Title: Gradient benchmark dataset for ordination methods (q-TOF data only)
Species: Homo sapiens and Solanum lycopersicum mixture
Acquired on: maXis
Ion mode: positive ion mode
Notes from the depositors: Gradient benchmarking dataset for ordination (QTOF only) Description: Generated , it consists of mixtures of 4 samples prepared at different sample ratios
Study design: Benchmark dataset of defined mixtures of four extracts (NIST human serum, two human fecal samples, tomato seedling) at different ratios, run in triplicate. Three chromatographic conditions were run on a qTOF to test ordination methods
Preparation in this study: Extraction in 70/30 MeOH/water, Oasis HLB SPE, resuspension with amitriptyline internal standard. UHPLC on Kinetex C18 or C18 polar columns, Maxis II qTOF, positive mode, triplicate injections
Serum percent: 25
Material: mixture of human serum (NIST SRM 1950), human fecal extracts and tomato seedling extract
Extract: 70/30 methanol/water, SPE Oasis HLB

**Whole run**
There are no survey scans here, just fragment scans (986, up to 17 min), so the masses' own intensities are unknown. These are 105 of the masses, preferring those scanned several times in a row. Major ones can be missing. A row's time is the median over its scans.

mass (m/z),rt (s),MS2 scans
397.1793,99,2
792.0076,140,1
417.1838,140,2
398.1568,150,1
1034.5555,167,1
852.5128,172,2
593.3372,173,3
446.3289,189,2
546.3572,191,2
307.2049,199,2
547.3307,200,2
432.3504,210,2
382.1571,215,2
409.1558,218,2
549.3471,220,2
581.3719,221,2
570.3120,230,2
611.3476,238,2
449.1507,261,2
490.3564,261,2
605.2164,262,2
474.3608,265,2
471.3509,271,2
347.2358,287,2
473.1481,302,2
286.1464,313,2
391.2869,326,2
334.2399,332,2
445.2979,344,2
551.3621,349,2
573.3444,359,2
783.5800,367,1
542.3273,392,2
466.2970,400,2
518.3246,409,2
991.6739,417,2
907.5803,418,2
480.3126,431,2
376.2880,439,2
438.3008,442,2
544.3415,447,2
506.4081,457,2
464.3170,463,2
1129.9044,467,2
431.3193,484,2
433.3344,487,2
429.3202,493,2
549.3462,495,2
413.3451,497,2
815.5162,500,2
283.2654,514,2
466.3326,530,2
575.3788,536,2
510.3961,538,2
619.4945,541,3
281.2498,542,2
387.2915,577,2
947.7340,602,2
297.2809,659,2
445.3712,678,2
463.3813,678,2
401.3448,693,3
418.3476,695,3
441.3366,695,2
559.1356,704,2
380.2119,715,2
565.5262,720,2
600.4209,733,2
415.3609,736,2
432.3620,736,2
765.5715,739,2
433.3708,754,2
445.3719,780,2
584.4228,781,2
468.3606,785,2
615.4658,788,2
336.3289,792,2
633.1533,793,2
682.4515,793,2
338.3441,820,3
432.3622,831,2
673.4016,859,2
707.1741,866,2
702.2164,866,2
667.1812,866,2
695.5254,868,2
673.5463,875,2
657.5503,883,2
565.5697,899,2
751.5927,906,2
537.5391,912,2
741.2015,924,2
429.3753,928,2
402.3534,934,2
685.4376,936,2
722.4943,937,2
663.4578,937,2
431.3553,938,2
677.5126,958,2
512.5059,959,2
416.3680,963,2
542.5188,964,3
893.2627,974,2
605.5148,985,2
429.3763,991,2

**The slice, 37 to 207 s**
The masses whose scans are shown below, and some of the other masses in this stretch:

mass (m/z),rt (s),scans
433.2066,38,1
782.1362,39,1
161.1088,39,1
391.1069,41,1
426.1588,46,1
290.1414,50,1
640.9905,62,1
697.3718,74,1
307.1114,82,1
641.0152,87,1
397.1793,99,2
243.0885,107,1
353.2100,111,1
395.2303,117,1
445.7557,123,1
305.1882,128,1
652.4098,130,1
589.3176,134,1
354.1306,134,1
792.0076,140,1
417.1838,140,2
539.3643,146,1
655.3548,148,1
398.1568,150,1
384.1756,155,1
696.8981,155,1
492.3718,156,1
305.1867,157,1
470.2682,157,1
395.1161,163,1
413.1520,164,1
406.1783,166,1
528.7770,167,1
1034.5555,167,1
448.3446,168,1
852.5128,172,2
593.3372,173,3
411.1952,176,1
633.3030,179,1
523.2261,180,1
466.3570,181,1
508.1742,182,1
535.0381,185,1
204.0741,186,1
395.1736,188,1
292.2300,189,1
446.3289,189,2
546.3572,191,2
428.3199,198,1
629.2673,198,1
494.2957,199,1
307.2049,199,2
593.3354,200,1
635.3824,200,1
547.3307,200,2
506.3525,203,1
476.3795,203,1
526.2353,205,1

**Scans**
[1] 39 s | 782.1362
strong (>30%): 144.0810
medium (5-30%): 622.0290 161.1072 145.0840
By mass alone: 161.1072 C10H13N2+, 144.0810 C10H10N+.

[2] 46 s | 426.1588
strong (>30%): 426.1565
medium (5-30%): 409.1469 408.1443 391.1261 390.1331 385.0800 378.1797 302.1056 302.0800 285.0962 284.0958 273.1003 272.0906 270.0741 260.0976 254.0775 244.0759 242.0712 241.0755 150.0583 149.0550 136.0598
Tentative composition C23H24NO7+. A better scan would help confirm this.

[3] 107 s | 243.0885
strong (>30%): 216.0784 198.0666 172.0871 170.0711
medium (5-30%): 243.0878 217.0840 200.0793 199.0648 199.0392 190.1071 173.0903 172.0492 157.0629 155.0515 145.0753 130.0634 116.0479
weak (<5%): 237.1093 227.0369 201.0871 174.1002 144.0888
[M+H]+ of C12H10N4O2, probably lumichrome, Cc1cc2nc3[nH]c(=O)[nH]c(=O)c3nc2cc1C. Class: Pteridines and derivatives. A better scan would help confirm this.
Candidates for C12H10N4O2 [M+H]+, with the chance of each: lumichrome, Cc1cc2nc3[nH]c(=O)[nH]c(=O)c3nc2cc1C (0.83) | other (0.17)
Peaks: 145.0753 C9H9N2+ (C3H2N2O2 lost) | 157.0629 C9H7N3+• | 170.0711 C10H8N3+ (C2H3NO2 lost) | 172.0871 C10H10N3+ (C2HNO2 lost) | 198.0666 C11H8N3O+ (CH3NO lost) | 243.0878 C12H11N4O2+ (precursor)

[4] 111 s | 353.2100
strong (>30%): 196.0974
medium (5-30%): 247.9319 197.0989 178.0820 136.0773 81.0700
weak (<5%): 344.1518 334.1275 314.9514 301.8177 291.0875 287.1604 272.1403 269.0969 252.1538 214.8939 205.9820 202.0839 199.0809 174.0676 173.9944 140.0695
Tentative composition C18H29N2O5+.
Peaks: 81.0700 C6H9+ | 196.0974 C10H14NO3+ | 287.1604 C13H23N2O5+ (C5H6 lost)

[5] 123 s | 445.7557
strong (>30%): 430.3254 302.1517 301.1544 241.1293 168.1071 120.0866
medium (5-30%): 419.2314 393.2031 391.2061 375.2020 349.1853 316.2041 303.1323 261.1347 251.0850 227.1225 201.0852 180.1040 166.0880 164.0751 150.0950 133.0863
By mass alone: 133.0863 C6H13O3+. Possible markers: 133.0863 (polyethylene glycol unit).

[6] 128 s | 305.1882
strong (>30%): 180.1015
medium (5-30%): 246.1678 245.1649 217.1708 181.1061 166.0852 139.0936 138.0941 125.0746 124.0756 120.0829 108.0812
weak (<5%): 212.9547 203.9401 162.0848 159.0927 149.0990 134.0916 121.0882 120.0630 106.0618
Likely formula C17H24N2O3 ([M+H]+, ion C17H25N2O3+).
Peaks: 108.0812 C7H10N+ | 124.0756 C7H10NO+ | 180.1015 C10H14NO2+ | 217.1708 C14H21N2+ (C3H4O3 lost) | 245.1649 C15H21N2O+ (C2H4O2 lost)

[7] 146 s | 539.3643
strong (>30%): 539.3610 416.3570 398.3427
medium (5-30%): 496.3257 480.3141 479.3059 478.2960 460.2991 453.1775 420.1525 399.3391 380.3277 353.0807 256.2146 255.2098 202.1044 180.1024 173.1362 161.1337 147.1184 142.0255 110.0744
Tentative composition C29H52N2O5P+. A better scan would help confirm this.

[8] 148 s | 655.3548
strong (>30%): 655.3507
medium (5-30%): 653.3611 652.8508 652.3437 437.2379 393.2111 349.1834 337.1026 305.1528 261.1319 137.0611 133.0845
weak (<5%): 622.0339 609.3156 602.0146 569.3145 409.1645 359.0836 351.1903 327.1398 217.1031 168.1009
Tentative composition C28H56NaO15+. A better scan would help confirm this.

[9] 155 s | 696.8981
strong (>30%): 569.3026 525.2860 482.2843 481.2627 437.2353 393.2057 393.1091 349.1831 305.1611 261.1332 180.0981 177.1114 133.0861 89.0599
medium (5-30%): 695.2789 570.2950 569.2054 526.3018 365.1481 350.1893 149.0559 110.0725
By mass alone: 133.0861 C6H13O3+, 89.0599 C4H9O2+. Possible markers: 133.0861 (polyethylene glycol unit), 89.0599 (polyethylene glycol unit).

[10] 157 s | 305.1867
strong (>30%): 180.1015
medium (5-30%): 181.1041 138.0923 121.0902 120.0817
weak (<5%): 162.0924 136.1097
Tentative composition C17H25N2O3+. A better scan would help confirm this.
Peaks: 120.0817 C8H10N+ | 138.0923 C8H12NO+ | 180.1015 C10H14NO2+

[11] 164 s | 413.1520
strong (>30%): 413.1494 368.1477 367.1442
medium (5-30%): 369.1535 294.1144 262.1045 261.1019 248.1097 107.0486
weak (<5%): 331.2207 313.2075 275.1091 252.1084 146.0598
Likely formula C25H20N2O4 ([M+H]+, ion C25H21N2O4+).
Peaks: 107.0486 C7H7O+ | 146.0598 C9H8NO+ | 261.1019 C17H13N2O+ | 367.1442 C24H19N2O2+ (CH2O2 lost) | 413.1494 C25H21N2O4+ (precursor)

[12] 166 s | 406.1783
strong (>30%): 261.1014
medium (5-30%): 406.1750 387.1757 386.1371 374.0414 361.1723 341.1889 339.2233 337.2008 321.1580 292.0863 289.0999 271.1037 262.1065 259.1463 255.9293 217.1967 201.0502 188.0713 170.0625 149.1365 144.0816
Likely formula C23H23N3O4 ([M+H]+, ion C23H24N3O4+). Class: Carboxylic acids and derivatives. A better scan would help confirm this.
Peaks: 144.0816 C10H10N+ | 188.0713 C11H10NO2+ | 261.1014 C17H13N2O+ | 406.1750 C23H24N3O4+ (precursor)

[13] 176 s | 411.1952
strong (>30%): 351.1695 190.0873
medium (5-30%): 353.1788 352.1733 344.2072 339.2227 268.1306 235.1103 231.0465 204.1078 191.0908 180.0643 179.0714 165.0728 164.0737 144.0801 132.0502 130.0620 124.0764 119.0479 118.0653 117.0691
Likely formula C23H26N2O5 ([M+H]+, ion C23H27N2O5+).

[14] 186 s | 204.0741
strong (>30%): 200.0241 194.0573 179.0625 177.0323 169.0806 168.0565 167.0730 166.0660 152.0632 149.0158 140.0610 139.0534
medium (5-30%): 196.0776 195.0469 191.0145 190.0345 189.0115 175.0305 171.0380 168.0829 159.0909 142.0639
Unknown.

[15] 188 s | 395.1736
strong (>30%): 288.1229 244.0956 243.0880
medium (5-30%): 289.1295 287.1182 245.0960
Tentative composition C21H23N4O4+.
Peaks: 243.0880 C12H11N4O2+ | 287.1182 C19H15N2O+ | 288.1229 C16H18NO4+ | 289.1295 C14H17N4O3+

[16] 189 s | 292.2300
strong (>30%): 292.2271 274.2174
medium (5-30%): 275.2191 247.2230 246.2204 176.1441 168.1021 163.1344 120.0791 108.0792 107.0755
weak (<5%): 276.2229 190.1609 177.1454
The ion is C18H30NO2+. A better scan would help confirm this.
Peaks: 168.1021 C9H14NO2+ | 176.1441 C12H18N+ | 274.2174 C18H28NO+ (H2O lost) | 292.2271 C18H30NO2+ (precursor)

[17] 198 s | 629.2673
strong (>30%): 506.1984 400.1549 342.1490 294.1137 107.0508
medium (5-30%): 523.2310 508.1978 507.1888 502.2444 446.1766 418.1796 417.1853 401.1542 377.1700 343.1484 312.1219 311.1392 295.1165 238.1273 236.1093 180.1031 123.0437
Tentative composition C39H37N2O6+.
Peaks: 123.0437 C7H7O2+ | 294.1137 C18H16NO3+ | 311.1392 C18H19N2O3+ | 312.1219 C18H18NO4+ | 342.1490 C23H20NO2+ | 343.1484 C27H19+ | 377.1700 C19H25N2O6+ | 400.1549 C25H22NO4+ | 401.1542 C29H21O2+ | 417.1853 C30H25O2+ | 418.1796 C29H24NO2+ | 446.1766 C30H24NO3+

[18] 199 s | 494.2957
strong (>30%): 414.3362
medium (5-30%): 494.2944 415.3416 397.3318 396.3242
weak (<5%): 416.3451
Likely formula C27H43NO5S ([M+H]+, ion C27H44NO5S+).
Peaks: 414.3362 C27H44NO2+ (SO3 lost) | 494.2944 C27H44NO5S+ (precursor)

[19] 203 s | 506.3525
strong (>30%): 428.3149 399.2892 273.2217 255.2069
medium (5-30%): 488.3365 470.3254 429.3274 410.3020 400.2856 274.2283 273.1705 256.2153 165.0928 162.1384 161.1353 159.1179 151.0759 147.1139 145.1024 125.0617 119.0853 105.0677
By mass alone: 151.0759 C9H11O2+, 119.0853 C9H11+.

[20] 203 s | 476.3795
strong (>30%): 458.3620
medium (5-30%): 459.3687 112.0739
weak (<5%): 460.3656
Tentative composition C29H50NO4+. A better scan would help confirm this.
Peaks: 458.3620 C29H48NO3+ (H2O lost) | 459.3687 C29H49NO3+•

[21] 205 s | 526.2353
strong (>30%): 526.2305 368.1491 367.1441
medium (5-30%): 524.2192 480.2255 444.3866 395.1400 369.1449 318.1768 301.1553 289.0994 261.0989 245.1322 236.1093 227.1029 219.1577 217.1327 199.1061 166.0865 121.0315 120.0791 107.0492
Neutral losses: CH2O2 to 480.2255. By mass alone: 107.0492 C7H7O+.

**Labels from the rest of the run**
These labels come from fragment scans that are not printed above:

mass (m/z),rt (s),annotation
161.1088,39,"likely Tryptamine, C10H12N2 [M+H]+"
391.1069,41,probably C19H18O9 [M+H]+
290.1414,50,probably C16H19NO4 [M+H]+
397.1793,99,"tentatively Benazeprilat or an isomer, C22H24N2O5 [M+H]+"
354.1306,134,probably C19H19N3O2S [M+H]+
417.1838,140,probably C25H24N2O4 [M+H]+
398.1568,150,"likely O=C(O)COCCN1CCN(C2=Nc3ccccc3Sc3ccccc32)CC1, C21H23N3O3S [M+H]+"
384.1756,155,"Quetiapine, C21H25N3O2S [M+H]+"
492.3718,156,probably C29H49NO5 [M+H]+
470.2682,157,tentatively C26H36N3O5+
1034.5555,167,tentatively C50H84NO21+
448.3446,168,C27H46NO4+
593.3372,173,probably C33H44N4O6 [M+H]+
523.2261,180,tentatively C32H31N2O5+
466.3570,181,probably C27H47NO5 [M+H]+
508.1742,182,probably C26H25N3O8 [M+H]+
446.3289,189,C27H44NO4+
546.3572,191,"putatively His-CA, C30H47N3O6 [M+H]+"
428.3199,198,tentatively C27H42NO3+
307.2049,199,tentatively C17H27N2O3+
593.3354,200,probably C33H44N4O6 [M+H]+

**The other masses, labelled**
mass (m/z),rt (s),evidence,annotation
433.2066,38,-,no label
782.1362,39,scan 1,no label
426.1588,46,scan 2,tentatively C23H24NO7+
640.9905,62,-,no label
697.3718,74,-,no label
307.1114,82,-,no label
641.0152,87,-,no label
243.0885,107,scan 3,"likely lumichrome, C12H10N4O2 [M+H]+"
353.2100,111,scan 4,tentatively C18H29N2O5+
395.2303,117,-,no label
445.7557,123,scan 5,no label
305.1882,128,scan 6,probably C17H24N2O3 [M+H]+
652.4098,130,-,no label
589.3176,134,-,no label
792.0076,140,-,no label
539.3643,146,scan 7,tentatively C29H52N2O5P+
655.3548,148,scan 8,tentatively C28H56NaO15+
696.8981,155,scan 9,no label
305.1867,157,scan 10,tentatively C17H25N2O3+
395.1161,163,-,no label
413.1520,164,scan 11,probably C25H20N2O4 [M+H]+
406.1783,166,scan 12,probably C23H23N3O4 [M+H]+
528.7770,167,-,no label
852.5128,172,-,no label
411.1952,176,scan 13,probably C23H26N2O5 [M+H]+
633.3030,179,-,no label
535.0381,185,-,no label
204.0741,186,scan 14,no label
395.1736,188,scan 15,tentatively C21H23N4O4+
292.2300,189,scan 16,probably C18H30NO2+
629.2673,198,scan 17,tentatively C39H37N2O6+
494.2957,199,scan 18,probably C27H43NO5S [M+H]+
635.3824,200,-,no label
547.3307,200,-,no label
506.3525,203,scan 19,no label
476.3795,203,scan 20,tentatively C29H50NO4+
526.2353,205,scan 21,no label